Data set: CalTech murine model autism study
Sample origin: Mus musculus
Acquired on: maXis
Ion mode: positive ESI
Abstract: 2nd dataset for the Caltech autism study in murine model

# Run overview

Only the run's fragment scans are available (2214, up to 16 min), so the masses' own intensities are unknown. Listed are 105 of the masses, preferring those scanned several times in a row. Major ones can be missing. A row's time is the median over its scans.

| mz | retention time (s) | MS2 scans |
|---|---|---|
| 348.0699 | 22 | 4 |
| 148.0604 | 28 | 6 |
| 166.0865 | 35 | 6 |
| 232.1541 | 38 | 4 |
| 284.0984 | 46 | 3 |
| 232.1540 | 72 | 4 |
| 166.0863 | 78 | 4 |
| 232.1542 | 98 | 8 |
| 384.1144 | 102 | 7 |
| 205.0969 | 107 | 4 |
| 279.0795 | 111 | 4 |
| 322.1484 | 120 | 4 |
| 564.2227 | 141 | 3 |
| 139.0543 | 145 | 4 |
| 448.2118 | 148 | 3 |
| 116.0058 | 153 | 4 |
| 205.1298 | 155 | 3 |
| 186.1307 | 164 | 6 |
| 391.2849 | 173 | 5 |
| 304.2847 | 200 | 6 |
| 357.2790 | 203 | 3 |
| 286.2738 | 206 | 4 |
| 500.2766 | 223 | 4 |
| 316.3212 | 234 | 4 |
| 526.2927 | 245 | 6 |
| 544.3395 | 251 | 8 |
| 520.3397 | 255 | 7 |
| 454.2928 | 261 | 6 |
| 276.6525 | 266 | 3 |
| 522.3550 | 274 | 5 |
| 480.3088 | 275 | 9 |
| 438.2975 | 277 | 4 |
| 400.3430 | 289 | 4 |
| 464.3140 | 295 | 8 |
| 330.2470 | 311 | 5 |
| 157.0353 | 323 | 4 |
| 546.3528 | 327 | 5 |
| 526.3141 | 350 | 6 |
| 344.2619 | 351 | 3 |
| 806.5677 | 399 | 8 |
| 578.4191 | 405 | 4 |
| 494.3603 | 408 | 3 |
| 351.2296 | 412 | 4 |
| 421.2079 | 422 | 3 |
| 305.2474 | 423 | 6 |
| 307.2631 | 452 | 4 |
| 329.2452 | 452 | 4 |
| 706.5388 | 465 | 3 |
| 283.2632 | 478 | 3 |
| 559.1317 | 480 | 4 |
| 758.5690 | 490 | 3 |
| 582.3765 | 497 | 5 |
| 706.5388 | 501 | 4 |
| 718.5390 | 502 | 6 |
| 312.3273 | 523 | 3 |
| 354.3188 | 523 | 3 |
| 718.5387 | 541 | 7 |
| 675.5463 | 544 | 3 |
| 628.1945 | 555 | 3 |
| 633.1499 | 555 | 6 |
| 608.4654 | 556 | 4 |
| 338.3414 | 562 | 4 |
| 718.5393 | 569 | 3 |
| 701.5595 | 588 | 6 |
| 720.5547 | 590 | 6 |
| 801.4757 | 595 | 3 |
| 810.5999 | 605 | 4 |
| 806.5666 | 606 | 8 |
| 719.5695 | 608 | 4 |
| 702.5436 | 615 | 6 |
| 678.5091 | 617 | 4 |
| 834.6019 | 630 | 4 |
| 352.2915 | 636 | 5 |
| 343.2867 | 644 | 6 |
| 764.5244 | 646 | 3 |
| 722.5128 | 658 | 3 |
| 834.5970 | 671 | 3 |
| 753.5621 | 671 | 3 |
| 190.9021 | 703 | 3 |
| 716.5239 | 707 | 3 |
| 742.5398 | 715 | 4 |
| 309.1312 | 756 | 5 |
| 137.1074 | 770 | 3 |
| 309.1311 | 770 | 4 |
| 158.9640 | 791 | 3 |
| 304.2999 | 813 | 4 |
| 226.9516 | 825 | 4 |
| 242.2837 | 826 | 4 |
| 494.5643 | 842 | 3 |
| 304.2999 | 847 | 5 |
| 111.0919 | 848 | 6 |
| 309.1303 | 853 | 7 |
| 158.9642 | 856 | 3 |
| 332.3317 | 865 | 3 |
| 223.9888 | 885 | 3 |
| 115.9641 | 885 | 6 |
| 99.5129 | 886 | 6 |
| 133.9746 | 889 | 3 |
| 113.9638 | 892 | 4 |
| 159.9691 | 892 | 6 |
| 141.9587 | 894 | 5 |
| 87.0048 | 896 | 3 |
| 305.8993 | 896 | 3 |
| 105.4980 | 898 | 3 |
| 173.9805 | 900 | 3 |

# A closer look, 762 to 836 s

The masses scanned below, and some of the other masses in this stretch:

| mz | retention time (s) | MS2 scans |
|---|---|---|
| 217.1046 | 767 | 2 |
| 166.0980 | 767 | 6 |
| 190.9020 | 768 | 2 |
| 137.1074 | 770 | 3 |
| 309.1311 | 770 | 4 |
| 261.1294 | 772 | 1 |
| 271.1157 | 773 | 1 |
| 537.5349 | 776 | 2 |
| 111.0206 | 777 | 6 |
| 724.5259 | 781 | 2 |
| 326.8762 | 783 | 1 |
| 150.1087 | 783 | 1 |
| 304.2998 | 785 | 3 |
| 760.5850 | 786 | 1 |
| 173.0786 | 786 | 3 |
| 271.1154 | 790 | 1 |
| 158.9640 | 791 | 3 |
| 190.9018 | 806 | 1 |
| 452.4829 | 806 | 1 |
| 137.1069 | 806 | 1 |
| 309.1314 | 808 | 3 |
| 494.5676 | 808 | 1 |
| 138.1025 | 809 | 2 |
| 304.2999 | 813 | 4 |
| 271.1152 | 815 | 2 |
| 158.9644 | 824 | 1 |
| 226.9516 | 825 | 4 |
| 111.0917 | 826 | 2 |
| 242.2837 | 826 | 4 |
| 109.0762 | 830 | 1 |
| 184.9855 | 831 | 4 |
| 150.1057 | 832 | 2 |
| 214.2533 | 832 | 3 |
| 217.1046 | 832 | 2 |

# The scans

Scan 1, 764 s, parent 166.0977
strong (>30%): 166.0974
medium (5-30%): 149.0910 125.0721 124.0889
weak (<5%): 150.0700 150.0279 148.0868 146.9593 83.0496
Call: Best ion formula, uncertain: C8H12N3O+. A better scan would help confirm this.

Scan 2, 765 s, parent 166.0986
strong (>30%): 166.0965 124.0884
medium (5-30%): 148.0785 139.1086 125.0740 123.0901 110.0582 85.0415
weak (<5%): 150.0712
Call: Best ion formula, uncertain: C8H12N3O+. A better scan would help confirm this.

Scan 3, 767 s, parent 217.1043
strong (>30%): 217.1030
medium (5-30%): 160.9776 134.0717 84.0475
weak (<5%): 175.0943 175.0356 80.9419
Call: Likely inorganic or metal-containing ion. A better scan would help confirm this.

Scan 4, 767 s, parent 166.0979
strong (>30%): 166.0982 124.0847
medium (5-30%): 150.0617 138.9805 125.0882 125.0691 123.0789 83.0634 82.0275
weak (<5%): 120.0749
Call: Ion formula C8H12N3O+; adduct and structure open. A better scan would help confirm this.

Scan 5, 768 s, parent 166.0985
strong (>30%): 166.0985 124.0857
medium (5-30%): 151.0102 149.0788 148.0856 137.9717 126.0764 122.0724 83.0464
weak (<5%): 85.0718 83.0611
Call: C8H12N3O+; most likely C8H11N3O as [M+H]+. No structure assigned.
Fragment ions: 83.0611: C4H7N2+; 124.0857: C6H10N3+; 148.0856: C8H10N3+; 166.0985: C8H12N3O+ precursor
Chance of each structure for C8H11N3O [M+H]+: N-(4,6-dimethylpyrimidin-2-yl)acetamide, CC(=O)Nc1nc(C)cc(C)n1 6%; 1-(4,6-dimethyl-1,3,5-triazin-2-yl)propan-2-one, CC(=O)Cc1nc(C)nc(C)n1 5%; CC(=O)Nc1cnc(C)nc1C (in silico) 3%; N-(2,5-dimethylpyrimidin-4-yl)acetamide, CC(=O)Nc1nc(C)ncc1C (in silico) 3%; none of these 83%

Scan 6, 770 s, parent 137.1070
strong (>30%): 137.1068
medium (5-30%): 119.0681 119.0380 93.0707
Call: C8H13N2+; most likely C8H12N2 as [M+H]+. No structure assigned.

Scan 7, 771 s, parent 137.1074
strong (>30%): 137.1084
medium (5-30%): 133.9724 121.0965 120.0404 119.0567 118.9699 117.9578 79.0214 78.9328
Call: C8H13N2+; most likely C8H12N2 as [M+H]+. No structure assigned.

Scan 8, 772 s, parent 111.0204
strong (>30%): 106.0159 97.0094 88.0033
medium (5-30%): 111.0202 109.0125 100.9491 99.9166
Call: Best ion formula, uncertain: C2H8O3P+. A better scan would help confirm this.

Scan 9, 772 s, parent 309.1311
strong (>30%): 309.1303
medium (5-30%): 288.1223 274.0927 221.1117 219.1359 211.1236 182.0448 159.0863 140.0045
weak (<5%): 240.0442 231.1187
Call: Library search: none. No confident formula. Neutral losses: H2O + NH3 to 274.0927.

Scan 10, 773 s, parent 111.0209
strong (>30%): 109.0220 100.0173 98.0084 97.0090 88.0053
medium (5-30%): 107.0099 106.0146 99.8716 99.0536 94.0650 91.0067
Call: Best ion formula, uncertain: C2H8O3P+. A better scan would help confirm this.

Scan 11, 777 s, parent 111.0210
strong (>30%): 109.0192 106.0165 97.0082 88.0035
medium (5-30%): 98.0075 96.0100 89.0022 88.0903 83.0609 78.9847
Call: Best ion formula, uncertain: C2H8O3P+. A better scan would help confirm this.

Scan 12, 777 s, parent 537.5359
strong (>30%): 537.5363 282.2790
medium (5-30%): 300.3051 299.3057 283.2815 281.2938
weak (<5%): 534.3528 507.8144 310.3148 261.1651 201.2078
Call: Tentatively N-[2-(hexadecanoylamino)ethyl]hexadecanamide, CCCCCCCCCCCCCCCC(=O)NCCNC(=O)CCCCCCCCCCCCCCC or a related isomer (C34H68N2O2, [M+H]+). Likely class: Fatty Acyls.
Fragment ions: 281.2938: C18H37N2+; 282.2790: C18H36NO+; 299.3057: C18H39N2O+; 537.5363: C34H69N2O2+ precursor
Chance of each structure for C34H68N2O2 [M+H]+: N-[2-(hexadecanoylamino)ethyl]hexadecanamide, CCCCCCCCCCCCCCCC(=O)NCCNC(=O)CCCCCCCCCCCCCCC 47%; none of these 53%

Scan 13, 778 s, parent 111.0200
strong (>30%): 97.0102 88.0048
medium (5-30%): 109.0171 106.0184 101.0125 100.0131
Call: Best ion formula, uncertain: C2H8O3P+. A better scan would help confirm this. Much of the strong signal is not assigned to this ion.

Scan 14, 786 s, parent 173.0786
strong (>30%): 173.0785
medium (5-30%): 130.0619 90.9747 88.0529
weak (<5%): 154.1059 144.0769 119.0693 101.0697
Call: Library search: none. No confident formula. Fragments with one fitting formula: 119.0693 C5H11O3+, 101.0697 C4H9N2O+.

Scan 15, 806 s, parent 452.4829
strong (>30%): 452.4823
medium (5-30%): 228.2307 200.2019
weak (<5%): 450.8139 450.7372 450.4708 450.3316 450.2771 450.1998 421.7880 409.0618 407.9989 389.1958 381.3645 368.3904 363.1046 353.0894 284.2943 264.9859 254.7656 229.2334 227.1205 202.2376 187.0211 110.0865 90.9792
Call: Best ion formula, uncertain: C30H62NO+.

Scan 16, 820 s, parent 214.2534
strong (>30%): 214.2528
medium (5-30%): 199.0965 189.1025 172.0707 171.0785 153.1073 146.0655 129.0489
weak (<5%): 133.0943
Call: Best ion formula, uncertain: C14H32N+.

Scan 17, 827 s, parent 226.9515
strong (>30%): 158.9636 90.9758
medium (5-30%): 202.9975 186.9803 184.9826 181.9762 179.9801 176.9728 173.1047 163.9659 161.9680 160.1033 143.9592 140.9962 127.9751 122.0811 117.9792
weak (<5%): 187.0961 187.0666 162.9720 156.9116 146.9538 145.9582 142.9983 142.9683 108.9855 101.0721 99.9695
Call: Likely salt cluster ion. A better scan would help confirm this.

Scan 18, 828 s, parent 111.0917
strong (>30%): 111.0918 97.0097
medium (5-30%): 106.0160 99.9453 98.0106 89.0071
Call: Best ion formula, uncertain: C6H11N2+.

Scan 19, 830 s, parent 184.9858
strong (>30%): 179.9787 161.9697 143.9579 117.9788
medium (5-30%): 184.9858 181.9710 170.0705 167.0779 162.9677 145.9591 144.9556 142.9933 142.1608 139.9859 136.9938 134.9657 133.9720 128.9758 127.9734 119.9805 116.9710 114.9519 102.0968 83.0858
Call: Likely inorganic or metal-containing ion.

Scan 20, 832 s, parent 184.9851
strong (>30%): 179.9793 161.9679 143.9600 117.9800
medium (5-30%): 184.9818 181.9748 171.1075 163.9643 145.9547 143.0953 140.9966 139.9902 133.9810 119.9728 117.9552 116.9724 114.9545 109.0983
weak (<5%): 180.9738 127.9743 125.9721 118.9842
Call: Likely inorganic or metal-containing ion.

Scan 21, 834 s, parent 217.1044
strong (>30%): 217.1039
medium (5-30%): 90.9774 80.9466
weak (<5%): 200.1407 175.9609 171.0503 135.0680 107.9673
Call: Likely inorganic or metal-containing ion. A better scan would help confirm this.

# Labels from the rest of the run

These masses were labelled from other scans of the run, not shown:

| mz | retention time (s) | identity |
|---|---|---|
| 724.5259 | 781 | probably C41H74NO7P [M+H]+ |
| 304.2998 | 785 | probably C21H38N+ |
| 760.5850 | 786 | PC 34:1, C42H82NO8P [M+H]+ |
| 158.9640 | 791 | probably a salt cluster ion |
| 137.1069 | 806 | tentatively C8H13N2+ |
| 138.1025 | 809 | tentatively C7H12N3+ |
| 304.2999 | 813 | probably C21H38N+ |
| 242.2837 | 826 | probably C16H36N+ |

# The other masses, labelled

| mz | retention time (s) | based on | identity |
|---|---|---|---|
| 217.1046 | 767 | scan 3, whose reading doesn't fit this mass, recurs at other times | not assigned (perhaps background, or a peak's tail) |
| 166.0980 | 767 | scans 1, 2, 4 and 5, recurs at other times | probably C8H11N3O [M+H]+ (perhaps background, or a peak's tail) |
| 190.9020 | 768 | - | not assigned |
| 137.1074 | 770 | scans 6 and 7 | probably C8H12N2 [M+H]+ |
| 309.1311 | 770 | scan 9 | not assigned |
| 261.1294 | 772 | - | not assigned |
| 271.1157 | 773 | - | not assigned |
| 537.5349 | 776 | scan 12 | tentatively N-[2-(hexadecanoylamino)ethyl]hexadecanamide or an isomer, C34H68N2O2 [M+H]+, usually a lab contaminant |
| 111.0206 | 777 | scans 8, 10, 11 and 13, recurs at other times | tentatively C2H8O3P+ (perhaps background, or a peak's tail) |
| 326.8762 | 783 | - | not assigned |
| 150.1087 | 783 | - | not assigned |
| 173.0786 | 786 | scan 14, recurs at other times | not assigned (perhaps background, or a peak's tail) |
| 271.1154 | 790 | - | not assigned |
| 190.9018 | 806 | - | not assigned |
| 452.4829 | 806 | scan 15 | tentatively C30H62NO+ |
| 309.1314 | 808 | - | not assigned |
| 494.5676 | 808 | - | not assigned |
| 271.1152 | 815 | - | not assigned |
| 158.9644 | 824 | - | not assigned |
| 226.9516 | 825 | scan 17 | probably a salt cluster ion |
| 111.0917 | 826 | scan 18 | tentatively C6H11N2+ |
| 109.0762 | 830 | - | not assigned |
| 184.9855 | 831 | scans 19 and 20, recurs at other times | probably an inorganic or metal-containing ion (perhaps background, or a peak's tail) |
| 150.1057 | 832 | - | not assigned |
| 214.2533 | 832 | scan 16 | tentatively C14H32N+ |
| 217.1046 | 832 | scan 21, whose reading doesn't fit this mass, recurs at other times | not assigned (perhaps background, or a peak's tail) |